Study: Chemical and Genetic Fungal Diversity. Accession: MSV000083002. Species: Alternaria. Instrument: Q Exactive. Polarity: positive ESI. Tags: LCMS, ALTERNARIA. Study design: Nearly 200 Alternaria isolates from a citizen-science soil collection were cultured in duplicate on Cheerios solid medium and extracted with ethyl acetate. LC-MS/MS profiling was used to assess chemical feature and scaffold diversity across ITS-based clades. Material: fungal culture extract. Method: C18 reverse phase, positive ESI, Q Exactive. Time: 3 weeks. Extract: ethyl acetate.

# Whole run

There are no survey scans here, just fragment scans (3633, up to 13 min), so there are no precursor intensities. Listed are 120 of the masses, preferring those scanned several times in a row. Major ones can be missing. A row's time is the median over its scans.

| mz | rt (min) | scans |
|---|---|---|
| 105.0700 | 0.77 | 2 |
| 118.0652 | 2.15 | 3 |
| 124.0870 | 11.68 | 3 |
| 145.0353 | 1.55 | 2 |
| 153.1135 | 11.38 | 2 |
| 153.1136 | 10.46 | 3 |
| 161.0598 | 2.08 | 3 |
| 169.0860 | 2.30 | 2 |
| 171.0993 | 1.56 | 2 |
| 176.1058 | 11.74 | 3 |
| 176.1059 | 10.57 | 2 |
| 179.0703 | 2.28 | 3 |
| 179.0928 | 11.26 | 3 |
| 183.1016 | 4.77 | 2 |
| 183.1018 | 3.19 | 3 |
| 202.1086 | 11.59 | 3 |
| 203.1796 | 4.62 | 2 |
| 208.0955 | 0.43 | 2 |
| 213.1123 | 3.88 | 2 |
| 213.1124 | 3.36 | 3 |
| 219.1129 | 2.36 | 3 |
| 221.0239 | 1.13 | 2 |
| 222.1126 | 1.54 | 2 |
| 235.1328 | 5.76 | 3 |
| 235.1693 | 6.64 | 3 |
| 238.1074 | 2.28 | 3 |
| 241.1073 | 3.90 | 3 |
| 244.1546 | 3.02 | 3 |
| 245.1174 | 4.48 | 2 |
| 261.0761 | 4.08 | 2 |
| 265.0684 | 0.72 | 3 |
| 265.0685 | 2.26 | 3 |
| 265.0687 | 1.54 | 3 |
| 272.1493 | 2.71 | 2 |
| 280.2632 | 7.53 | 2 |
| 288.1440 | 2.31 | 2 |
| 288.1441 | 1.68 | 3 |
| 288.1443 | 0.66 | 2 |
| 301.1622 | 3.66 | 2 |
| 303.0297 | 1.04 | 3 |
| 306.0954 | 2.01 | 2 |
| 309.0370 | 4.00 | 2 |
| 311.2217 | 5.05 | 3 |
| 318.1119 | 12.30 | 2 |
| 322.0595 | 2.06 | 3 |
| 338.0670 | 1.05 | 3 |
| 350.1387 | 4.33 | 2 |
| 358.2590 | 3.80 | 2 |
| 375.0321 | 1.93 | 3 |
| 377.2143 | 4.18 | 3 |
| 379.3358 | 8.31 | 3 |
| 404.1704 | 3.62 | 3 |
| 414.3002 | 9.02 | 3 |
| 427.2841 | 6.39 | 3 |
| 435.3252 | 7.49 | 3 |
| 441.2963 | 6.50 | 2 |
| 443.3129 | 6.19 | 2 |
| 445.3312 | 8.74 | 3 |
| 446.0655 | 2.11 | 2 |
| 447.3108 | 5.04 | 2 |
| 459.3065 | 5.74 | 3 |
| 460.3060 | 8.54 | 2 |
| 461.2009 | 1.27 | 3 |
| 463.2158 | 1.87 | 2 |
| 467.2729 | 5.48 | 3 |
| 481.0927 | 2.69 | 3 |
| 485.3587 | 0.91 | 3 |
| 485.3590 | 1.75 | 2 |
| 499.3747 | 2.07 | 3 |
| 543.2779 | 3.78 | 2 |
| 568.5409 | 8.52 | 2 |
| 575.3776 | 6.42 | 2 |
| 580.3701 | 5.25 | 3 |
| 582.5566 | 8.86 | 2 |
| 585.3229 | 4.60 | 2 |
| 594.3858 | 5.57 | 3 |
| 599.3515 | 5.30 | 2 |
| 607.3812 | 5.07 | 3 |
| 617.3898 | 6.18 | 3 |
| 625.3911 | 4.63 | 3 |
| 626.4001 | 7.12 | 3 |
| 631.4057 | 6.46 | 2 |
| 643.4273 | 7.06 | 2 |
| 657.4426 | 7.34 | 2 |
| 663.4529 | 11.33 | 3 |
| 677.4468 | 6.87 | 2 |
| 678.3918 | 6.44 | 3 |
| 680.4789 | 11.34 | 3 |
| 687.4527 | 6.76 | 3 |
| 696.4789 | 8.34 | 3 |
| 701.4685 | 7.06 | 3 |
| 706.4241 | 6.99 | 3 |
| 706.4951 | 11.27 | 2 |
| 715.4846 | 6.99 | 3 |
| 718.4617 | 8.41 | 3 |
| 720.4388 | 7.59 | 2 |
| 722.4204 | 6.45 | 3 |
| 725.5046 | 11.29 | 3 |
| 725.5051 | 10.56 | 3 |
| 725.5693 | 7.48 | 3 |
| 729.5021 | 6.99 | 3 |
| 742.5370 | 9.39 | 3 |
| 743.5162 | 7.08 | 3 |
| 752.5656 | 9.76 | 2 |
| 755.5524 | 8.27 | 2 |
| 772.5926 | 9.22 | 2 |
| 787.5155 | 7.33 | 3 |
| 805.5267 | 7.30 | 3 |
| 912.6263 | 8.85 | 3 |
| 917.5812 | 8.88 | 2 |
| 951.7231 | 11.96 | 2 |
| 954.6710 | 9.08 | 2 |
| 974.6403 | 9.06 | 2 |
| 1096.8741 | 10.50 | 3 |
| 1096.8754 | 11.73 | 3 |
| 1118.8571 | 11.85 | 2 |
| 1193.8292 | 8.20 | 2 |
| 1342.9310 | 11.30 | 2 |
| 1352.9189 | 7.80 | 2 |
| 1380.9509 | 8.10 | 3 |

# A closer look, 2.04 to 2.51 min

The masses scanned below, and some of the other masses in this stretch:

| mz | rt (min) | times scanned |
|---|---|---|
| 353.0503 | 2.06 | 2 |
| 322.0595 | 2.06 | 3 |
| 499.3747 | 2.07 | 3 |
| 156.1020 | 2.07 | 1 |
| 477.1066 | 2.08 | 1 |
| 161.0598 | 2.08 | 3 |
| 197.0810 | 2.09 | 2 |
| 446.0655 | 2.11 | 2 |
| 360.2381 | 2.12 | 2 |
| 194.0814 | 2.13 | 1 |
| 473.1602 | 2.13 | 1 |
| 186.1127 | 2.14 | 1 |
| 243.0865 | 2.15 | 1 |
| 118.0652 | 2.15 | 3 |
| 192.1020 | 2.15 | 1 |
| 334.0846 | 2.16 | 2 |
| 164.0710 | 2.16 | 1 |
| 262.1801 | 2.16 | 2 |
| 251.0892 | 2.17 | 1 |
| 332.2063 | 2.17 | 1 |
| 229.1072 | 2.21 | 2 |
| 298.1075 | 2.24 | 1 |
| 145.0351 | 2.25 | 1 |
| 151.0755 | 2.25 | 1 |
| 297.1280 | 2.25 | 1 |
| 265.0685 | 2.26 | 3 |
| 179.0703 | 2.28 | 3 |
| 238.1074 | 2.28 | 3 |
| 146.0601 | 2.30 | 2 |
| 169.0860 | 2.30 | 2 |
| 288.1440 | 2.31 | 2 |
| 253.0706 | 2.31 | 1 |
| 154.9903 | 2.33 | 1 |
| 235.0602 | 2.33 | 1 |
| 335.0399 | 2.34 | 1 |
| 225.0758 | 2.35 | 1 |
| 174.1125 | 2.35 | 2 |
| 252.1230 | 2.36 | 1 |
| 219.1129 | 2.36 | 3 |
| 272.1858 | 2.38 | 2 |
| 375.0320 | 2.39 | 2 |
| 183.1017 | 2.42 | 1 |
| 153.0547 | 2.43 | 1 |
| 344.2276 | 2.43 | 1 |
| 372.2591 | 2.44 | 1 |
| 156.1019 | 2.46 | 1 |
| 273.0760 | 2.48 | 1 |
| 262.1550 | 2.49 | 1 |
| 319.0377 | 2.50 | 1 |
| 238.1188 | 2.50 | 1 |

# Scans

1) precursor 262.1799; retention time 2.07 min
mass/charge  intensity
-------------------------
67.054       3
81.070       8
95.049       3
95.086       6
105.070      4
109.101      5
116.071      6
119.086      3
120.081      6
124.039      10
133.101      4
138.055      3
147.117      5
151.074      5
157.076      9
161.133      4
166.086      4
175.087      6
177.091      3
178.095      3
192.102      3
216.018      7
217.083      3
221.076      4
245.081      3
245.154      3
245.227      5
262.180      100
The ion is C16H24NO2+. A better scan would help confirm this. Estimated probability 0.91.
Fragment ions: 67.054: C5H7+ | 81.070: C6H9+ | 95.049: C6H7O+ | 95.086: C7H11+ | 105.070: C8H9+ | 109.101: C8H13+ | 116.071: C5H10NO2+ | 119.086: C9H11+ | 120.081: C8H10N+ | 124.039: C6H6NO2+ | 133.101: C10H13+ | 138.055: C7H8NO2+ | 147.117: C11H15+ | 161.133: C12H17+ | 166.086: C9H12NO2+ (loss of C7H12) | 177.091: C11H13O2+ (loss of C5H11N) | 192.102: C11H14NO2+ (loss of C5H10) | 245.154: C16H21O2+ (loss of NH3) | 262.180: C16H24NO2+ precursor

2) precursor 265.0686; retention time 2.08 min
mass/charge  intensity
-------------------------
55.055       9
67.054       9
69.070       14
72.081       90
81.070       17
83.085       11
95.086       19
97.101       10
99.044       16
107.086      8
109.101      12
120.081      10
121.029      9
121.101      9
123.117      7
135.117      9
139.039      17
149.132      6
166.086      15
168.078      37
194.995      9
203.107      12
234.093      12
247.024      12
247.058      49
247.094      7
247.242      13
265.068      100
Mass differences fit H2O to 247.058. Low-mass fragments fit 139.039 C7H7O3+, 109.101 C8H13+, 107.086 C8H11+, 99.044 C5H7O2+, 97.101 C7H13+, 95.086 C7H11+, 83.085 C6H11+, 81.070 C6H9+, 72.081 C4H10N+, 69.070 C5H9+, 67.054 C5H7+, 55.055 C4H7+. Formula candidates: C9H17N2O3S2+ 0.39. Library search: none.

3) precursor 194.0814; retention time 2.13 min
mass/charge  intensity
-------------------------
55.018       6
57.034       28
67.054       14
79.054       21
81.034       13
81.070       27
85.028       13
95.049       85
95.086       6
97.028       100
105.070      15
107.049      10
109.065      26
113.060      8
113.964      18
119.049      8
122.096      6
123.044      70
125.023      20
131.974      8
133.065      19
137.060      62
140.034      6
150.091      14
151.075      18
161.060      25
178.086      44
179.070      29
Tentative composition C10H12NO3+. A better scan would help confirm this. Estimated probability 0.87.
Fragment ions: 55.018: C3H3O+ | 57.034: C3H5O+ | 67.054: C5H7+ | 79.054: C6H7+ | 81.034: C5H5O+ | 81.070: C6H9+ | 85.028: C4H5O2+ | 95.049: C6H7O+ (loss of C4H5NO2) | 95.086: C7H11+ (loss of C3HNO3) | 97.028: C5H5O2+ (loss of C5H7NO) | 105.070: C8H9+ (loss of C2H3NO3) | 107.049: C7H7O+ (loss of C3H5NO2) | 109.065: C7H9O+ (loss of C3H3NO2) | 113.060: C6H9O2+ (loss of C4H3NO) | 119.049: C8H7O+ (loss of C2H5NO2) | 122.096: C8H12N+ (loss of C2O3) | 123.044: C7H7O2+ (loss of C3H5NO) | 125.023: C6H5O3+ (loss of C4H7N) | 133.065: C9H9O+ (loss of CH3NO2) | 137.060: C8H9O2+ (loss of C2H3NO) | 140.034: C6H6NO3+ (loss of C4H6) | 150.091: C9H12NO+ (loss of CO2) | 151.075: C9H11O2+ (loss of HNCO)

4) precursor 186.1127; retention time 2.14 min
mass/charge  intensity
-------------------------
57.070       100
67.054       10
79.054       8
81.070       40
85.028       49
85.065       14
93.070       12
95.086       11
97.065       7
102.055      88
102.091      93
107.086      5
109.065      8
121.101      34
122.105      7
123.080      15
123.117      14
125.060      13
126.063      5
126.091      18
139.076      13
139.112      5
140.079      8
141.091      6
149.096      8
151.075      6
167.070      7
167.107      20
Likely formula C9H15NO3 ([M+H]+, ion C9H16NO3+). Estimated probability 0.82.
Chance of each structure for C9H15NO3 [M+H]+: 0.07 CC(=O)CC(=O)NC(=O)CC(C)C (in silico) | 0.06 2-methyl-N-(3-oxobutanoyl)butanamide, CCC(C)C(=O)NC(=O)CC(C)=O | 0.04 N-(3-oxobutanoyl)pentanamide, CCCCC(=O)NC(=O)CC(C)=O | 0.83 not listed
Fragment ions: 57.070: C4H9+ | 67.054: C5H7+ | 79.054: C6H7+ | 81.070: C6H9+ | 85.028: C4H5O2+ | 85.065: C5H9O+ | 93.070: C7H9+ (loss of C2H7NO3) | 95.086: C7H11+ (loss of C2H5NO3) | 97.065: C6H9O+ (loss of C3H7NO2) | 102.055: C4H8NO2+ (loss of C5H8O) | 102.091: C5H12NO+ (loss of C4H4O2) | 107.086: C8H11+ (loss of CH5NO3) | 109.065: C7H9O+ (loss of C2H7NO2) | 123.080: C8H11O+ (loss of CH5NO2) | 125.060: C7H9O2+ (loss of C2H7NO) | 126.091: C7H12NO+ (loss of C2H4O2) | 139.076: C8H11O2+ (loss of CH5NO) | 141.091: C8H13O2+ (loss of CH3NO) | 151.075: C9H11O2+ (loss of H2O + NH3)

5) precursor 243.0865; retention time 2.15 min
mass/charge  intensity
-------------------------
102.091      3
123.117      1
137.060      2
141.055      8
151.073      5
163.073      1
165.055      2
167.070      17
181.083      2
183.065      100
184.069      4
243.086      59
Likely formula C11H14O6 ([M+H]+, ion C11H15O6+). Estimated probability 0.98. Class: Pyrans.
Fragment ions: 141.055: C7H9O3+ | 167.070: C9H11O3+ (loss of C2H4O3) | 183.065: C9H11O4+ (loss of C2H4O2) | 243.086: C11H15O6+ precursor

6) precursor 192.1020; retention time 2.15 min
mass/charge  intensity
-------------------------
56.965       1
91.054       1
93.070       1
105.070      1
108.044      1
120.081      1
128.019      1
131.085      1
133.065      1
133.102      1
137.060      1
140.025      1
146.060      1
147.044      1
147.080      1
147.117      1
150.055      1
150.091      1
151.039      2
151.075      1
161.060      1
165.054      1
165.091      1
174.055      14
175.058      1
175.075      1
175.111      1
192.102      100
The ion is C11H14NO2+. A better scan would help confirm this.

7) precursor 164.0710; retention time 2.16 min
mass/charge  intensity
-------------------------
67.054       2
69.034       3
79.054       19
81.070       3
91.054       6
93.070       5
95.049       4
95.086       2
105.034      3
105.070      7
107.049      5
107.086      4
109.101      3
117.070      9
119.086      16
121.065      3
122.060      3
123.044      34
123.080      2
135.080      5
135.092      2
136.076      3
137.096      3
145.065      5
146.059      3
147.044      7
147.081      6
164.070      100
Tentative composition C9H10NO2+. Estimated probability 0.78.
Fragment ions: 67.054: C5H7+ (loss of C4H3NO2) | 69.034: C4H5O+ (loss of C5H5NO) | 79.054: C6H7+ (loss of C3H3NO2) | 81.070: C6H9+ (loss of C3HNO2) | 91.054: C7H7+ (loss of C2H3NO2) | 93.070: C7H9+ (loss of C2HNO2) | 95.049: C6H7O+ (loss of C3H3NO) | 105.034: C7H5O+ (loss of C2H5NO) | 105.070: C8H9+ (loss of CHNO2) | 107.049: C7H7O+ (loss of C2H3NO) | 121.065: C8H9O+ (loss of HNCO) | 122.060: C7H8NO+ (loss of C2H2O) | 123.044: C7H7O2+ (loss of C2H3N) | 136.076: C8H10NO+ (loss of CO) | 146.059: C9H8NO+ (loss of H2O) | 147.044: C9H7O2+ (loss of NH3) | 164.070: C9H10NO2+ precursor

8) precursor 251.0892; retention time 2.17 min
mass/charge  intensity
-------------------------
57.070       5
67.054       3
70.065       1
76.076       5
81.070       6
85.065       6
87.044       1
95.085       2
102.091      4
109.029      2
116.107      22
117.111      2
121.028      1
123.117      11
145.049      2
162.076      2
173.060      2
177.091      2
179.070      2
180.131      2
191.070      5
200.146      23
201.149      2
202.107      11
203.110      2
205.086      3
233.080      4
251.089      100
The ion is C11H16NaO5+. A better scan would help confirm this.

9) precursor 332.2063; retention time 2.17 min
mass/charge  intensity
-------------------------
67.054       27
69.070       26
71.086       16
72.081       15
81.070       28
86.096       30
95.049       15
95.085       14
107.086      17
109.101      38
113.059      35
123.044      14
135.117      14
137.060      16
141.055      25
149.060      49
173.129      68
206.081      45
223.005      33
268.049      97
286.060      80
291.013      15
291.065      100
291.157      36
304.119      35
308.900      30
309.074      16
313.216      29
Tentative composition C16H30NO6+. A better scan would help confirm this.

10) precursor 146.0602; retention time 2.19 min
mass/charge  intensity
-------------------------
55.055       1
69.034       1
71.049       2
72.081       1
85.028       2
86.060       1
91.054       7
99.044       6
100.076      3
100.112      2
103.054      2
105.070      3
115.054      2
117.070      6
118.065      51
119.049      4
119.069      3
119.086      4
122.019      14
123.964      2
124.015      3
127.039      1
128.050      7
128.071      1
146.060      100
The ion is C9H8NO+. Estimated probability 1.00. Class: Indoles and derivatives.
Fragment ions: 91.054: C7H7+ (loss of C2HNO) | 118.065: C8H8N+ (loss of CO) | 119.049: C8H7O+ (loss of HCN) | 128.050: C9H6N+ (loss of H2O) | 146.060: C9H8NO+ precursor

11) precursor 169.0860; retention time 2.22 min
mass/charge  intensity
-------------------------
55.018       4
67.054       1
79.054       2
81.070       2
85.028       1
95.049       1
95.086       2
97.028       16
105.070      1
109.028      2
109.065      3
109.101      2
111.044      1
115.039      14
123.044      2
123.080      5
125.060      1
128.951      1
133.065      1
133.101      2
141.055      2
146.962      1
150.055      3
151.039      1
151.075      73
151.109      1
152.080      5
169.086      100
The ion is C9H13O3+. Estimated probability 1.00.
Fragment ions: 55.018: C3H3O+ | 97.028: C5H5O2+ (loss of C4H8O) | 109.065: C7H9O+ (loss of C2H4O2) | 115.039: C5H7O3+ (loss of C4H6) | 123.080: C8H11O+ (loss of CH2O2) | 151.075: C9H11O2+ (loss of H2O) | 169.086: C9H13O3+ precursor

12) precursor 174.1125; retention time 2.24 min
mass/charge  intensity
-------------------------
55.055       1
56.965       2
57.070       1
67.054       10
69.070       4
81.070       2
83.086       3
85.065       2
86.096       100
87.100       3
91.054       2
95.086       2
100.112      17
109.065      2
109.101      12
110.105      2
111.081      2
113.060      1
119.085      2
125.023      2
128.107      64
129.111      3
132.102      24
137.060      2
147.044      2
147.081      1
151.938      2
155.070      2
Tentatively N-acetyl-l-leucine, CC(=O)NC(CC(C)C)C(=O)O or a related isomer (C8H15NO3, [M+H]+). Estimated probability 0.63. Class: Carboxylic acids and derivatives.
Fragment ions: 67.054: C5H7+ | 86.096: C5H12N+ (loss of C3H4O3) | 100.112: C6H14N+ (loss of C2H2O3) | 128.107: C7H14NO+ (loss of CH2O2) | 132.102: C6H14NO2+ (loss of C2H2O)

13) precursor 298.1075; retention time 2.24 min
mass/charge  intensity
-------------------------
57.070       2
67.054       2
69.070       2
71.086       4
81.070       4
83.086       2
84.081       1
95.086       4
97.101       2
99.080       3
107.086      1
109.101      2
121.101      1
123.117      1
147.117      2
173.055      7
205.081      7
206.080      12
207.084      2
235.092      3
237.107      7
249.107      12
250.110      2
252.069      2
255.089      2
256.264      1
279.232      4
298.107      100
Low-mass fragments fit 107.086 C8H11+, 99.080 C6H11O+, 97.101 C7H13+, 95.086 C7H11+, 84.081 C5H10N+, 83.086 C6H11+, 81.070 C6H9+, 71.086 C5H11+, 69.070 C5H9+, 67.054 C5H7+, 57.070 C4H9+. Formula: undetermined. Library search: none.

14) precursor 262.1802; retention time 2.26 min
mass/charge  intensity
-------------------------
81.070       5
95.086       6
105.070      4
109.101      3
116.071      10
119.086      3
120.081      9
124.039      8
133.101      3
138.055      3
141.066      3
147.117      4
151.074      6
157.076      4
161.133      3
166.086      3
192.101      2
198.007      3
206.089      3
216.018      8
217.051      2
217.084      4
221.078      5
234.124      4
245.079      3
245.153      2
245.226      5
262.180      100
Tentative composition C16H24NO2+. Estimated probability 0.59.
Fragment ions: 81.070: C6H9+ | 95.086: C7H11+ | 105.070: C8H9+ | 109.101: C8H13+ | 116.071: C5H10NO2+ | 119.086: C9H11+ | 120.081: C8H10N+ | 124.039: C6H6NO2+ | 133.101: C10H13+ | 138.055: C7H8NO2+ | 147.117: C11H15+ | 161.133: C12H17+ | 166.086: C9H12NO2+ (loss of C7H12) | 192.101: C11H14NO2+ (loss of C5H10) | 245.153: C16H21O2+ (loss of NH3) | 262.180: C16H24NO2+ precursor

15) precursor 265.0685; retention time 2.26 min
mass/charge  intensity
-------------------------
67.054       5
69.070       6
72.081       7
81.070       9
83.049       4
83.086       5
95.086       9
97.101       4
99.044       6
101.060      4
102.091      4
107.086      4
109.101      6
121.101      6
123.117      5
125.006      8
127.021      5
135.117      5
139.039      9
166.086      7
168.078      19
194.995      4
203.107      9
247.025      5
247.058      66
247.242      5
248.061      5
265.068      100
Likely formula C11H14O6 ([M+Na]+, ion C11H14NaO6+). A better scan would help confirm this. Estimated probability 0.78.
Fragment ions: 67.054: C5H7+ | 69.070: C5H9+ | 81.070: C6H9+ | 83.049: C5H7O+ | 83.086: C6H11+ | 95.086: C7H11+ | 97.101: C7H13+ | 99.044: C5H7O2+ | 101.060: C5H9O2+ | 107.086: C8H11+ | 109.101: C8H13+ | 139.039: C7H7O3+ | 168.078: C9H12O3+• | 247.058: C11H12NaO5+ (loss of H2O) | 265.068: C11H14NaO6+ precursor

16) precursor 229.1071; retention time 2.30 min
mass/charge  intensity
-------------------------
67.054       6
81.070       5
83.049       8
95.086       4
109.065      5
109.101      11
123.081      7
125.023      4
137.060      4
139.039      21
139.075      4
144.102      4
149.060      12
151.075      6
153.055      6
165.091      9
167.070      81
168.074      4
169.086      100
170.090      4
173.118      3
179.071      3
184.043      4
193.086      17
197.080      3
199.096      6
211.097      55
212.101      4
Likely formula C11H16O5 ([M+H]+, ion C11H17O5+). Estimated probability 0.93. Class: Pyrans.
Fragment ions: 67.054: C5H7+ | 81.070: C6H9+ | 83.049: C5H7O+ | 95.086: C7H11+ | 109.065: C7H9O+ | 109.101: C8H13+ | 123.081: C8H11O+ | 139.039: C7H7O3+ (loss of C4H10O2) | 139.075: C8H11O2+ (loss of C3H6O3) | 149.060: C9H9O2+ | 151.075: C9H11O2+ (loss of C2H6O3) | 153.055: C8H9O3+ (loss of C3H8O2) | 165.091: C10H13O2+ (loss of CH2O2 + H2O) | 167.070: C9H11O3+ (loss of C2H6O2) | 169.086: C9H13O3+ (loss of C2H4O2) | 193.086: C11H13O3+ (loss of 2 H2O) | 199.096: C10H15O4+ (loss of CH2O) | 211.097: C11H15O4+ (loss of H2O)

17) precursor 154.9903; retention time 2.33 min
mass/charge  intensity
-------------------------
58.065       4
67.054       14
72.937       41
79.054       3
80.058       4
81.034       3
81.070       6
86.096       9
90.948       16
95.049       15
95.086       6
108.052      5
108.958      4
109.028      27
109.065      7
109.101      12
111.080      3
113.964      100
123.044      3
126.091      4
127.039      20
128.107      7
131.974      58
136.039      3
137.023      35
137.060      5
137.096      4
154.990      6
Likely iron adduct ion: FeC4H7N2O+. Estimated probability 0.93.

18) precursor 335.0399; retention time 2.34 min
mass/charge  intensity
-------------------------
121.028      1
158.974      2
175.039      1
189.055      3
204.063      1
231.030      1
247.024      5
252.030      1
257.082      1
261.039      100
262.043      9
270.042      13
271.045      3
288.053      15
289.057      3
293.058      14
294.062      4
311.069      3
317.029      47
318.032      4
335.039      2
Likely formula C15H10O9 ([M+H]+, ion C15H11O9+). Estimated probability 0.74.
Fragment ions: 247.024: C12H7O6+ (loss of C3H4O3) | 261.039: C13H9O6+ (loss of C2H2O3) | 317.029: C15H9O8+ (loss of H2O) | 335.039: C15H11O9+ precursor

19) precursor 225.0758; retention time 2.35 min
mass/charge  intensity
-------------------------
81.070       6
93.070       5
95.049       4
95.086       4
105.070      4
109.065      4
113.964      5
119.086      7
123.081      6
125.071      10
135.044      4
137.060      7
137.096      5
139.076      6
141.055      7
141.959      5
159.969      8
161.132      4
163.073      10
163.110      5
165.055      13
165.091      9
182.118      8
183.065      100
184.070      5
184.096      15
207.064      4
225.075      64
Likely formula C11H12O5 ([M+H]+, ion C11H13O5+). Estimated probability 0.84.
Fragment ions: 81.070: C6H9+ | 93.070: C7H9+ | 95.049: C6H7O+ | 95.086: C7H11+ | 105.070: C8H9+ | 109.065: C7H9O+ | 119.086: C9H11+ | 123.081: C8H11O+ | 135.044: C8H7O2+ (loss of C3H6O3) | 137.060: C8H9O2+ (loss of C3H4O3) | 137.096: C9H13O+ (loss of C2O4) | 139.076: C8H11O2+ (loss of C3H2O3) | 141.055: C7H9O3+ (loss of C4H4O2) | 165.055: C9H9O3+ (loss of C2H4O2) | 183.065: C9H11O4+ (loss of C2H2O) | 225.075: C11H13O5+ precursor

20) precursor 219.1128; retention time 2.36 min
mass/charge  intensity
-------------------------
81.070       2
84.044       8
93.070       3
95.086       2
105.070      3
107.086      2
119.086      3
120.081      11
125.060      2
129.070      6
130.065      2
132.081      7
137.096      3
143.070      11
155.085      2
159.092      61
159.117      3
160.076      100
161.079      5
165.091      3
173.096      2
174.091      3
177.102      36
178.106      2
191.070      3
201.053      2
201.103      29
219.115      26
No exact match. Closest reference: C5:0 Serotonin, CCCCC(=O)NCCc1c[nH]c2ccc(O)cc12 ([M+H]+ 261.1598), shifted by -42.0470 (-C3H6). Likely C12H14N2O2, observed as [M+H]+. The formula is firmer than the structure.
Fragment ions: 132.081: C9H10N+ (loss of C3H5NO2) | 159.092: C10H11N2+ (loss of C2H4O2) | 160.076: C10H10NO+ (loss of C2H5NO) | 177.102: C10H13N2O+ (loss of C2H2O) | 201.103: C12H13N2O+ (loss of H2O) | 219.115: C12H15N2O2+ precursor

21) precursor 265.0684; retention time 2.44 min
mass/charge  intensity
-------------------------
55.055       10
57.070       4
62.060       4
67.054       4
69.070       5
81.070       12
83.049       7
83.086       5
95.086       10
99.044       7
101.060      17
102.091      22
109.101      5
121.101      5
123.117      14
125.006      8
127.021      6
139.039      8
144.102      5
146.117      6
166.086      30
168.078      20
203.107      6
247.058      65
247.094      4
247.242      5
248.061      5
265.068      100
Likely formula C11H14O6 ([M+Na]+, ion C11H14NaO6+). Estimated probability 0.93.
Fragment ions: 55.055: C4H7+ | 57.070: C4H9+ | 67.054: C5H7+ | 69.070: C5H9+ | 81.070: C6H9+ | 83.049: C5H7O+ | 83.086: C6H11+ | 95.086: C7H11+ | 99.044: C5H7O2+ | 101.060: C5H9O2+ | 109.101: C8H13+ | 139.039: C7H7O3+ | 168.078: C9H12O3+• | 247.058: C11H12NaO5+ (loss of H2O) | 265.068: C11H14NaO6+ precursor

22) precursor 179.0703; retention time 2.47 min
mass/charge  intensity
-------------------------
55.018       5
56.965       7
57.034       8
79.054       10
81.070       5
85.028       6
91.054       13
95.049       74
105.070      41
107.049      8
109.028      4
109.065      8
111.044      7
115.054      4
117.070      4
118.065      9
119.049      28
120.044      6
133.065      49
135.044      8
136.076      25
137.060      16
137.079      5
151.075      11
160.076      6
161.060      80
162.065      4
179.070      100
Likely formula C10H10O3 ([M+H]+, ion C10H11O3+). Estimated probability 0.85.
Fragment ions: 55.018: C3H3O+ | 57.034: C3H5O+ | 79.054: C6H7+ | 81.070: C6H9+ (loss of C4H2O3) | 85.028: C4H5O2+ (loss of C6H6O) | 91.054: C7H7+ (loss of C3H4O3) | 95.049: C6H7O+ (loss of C4H4O2) | 105.070: C8H9+ (loss of C2H2O3) | 107.049: C7H7O+ (loss of C3H4O2) | 109.028: C6H5O2+ (loss of C4H6O) | 109.065: C7H9O+ (loss of C3H2O2) | 111.044: C6H7O2+ (loss of C4H4O) | 115.054: C9H7+ (loss of CH2O2 + H2O) | 117.070: C9H9+ (loss of CH2O3) | 119.049: C8H7O+ (loss of C2H4O2) | 133.065: C9H9O+ (loss of CH2O2) | 135.044: C8H7O2+ (loss of C2H4O) | 137.060: C8H9O2+ (loss of C2H2O) | 151.075: C9H11O2+ (loss of CO) | 161.060: C10H9O2+ (loss of H2O) | 179.070: C10H11O3+ precursor

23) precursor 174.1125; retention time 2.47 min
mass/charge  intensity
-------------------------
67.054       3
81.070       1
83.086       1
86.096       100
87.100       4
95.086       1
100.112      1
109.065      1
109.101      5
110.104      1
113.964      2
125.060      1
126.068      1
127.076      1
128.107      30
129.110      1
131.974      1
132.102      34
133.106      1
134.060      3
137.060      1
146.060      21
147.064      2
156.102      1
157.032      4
[M+H]+ of N-acetyl-l-leucine (C8H15NO3); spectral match. CC(=O)NC(CC(C)C)C(=O)O No standard was run, so an isomer is possible. Class: Carboxylic acids and derivatives.
Fragment ions: 86.096: C5H12N+ (loss of C3H4O3) | 128.107: C7H14NO+ (loss of CH2O2) | 132.102: C6H14NO2+ (loss of C2H2O) | 156.102: C8H14NO2+ (loss of H2O)

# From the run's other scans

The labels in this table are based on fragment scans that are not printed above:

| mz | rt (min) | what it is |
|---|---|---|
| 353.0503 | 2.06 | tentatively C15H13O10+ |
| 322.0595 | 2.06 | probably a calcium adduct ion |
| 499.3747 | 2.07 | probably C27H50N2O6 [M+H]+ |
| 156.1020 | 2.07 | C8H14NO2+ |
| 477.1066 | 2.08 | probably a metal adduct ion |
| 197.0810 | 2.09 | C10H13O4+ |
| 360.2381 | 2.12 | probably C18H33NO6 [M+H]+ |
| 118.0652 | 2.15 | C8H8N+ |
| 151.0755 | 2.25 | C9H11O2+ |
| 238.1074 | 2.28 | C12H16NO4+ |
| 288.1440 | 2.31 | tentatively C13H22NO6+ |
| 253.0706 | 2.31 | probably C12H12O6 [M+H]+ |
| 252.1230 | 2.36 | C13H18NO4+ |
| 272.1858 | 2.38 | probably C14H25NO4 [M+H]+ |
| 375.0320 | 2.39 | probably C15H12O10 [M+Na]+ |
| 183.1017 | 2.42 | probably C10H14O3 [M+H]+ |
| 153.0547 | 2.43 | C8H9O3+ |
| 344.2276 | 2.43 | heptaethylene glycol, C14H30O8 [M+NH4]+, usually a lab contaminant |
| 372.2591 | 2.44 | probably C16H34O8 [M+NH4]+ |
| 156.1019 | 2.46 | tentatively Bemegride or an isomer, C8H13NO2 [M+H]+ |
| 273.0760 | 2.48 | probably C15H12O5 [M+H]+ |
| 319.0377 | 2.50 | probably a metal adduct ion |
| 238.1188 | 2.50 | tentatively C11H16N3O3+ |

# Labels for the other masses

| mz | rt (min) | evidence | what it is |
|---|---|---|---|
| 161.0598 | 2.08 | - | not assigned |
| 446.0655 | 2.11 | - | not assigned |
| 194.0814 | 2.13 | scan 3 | tentatively C10H12NO3+ |
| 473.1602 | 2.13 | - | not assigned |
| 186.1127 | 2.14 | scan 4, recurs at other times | probably C9H15NO3 [M+H]+ (perhaps background, or a peak's tail) |
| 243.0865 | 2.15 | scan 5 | probably C11H14O6 [M+H]+ |
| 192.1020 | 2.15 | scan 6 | probably C11H14NO2+ |
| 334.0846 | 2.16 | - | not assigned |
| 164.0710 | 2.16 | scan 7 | tentatively C9H10NO2+ |
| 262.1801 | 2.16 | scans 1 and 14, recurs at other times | probably C16H24NO2+ (perhaps background, or a peak's tail) |
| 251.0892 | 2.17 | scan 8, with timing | probably [M+Na]+ of the molecule that gives 229.1072 (C11H16O5) |
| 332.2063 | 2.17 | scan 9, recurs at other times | tentatively C16H30NO6+ (perhaps background, or a peak's tail) |
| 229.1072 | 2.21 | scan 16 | probably C11H16O5 [M+H]+ |
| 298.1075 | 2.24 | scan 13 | not assigned |
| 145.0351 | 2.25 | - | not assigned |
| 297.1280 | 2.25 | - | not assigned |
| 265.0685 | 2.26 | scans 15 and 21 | probably C11H14O6 [M+Na]+ |
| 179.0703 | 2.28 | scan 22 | probably C10H10O3 [M+H]+ |
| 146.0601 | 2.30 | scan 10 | C9H8NO+ |
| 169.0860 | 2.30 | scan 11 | C9H13O3+ |
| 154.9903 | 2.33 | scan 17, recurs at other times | probably an iron adduct ion (perhaps background, or a peak's tail) |
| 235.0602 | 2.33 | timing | probably [M+H-H2O]+ of the molecule that gives 253.0706 (C12H12O6) |
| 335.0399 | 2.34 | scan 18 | probably C15H10O9 [M+H]+ |
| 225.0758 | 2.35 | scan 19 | probably C11H12O5 [M+H]+ |
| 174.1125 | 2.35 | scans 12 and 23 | putatively N-acetyl-l-leucine or an isomer, C8H15NO3 [M+H]+ |
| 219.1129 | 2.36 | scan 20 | probably C12H14N2O2 [M+H]+ |
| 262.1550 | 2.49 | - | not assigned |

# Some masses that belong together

- At 2.21 min, 2 masses probably come from one molecule, C11H16O5: 229.1072 [M+H]+ and 251.0892 [M+Na]+.
- At 2.31 min, 2 masses probably come from one molecule, C12H12O6: 253.0706 [M+H]+ and 235.0602 [M+H-H2O]+.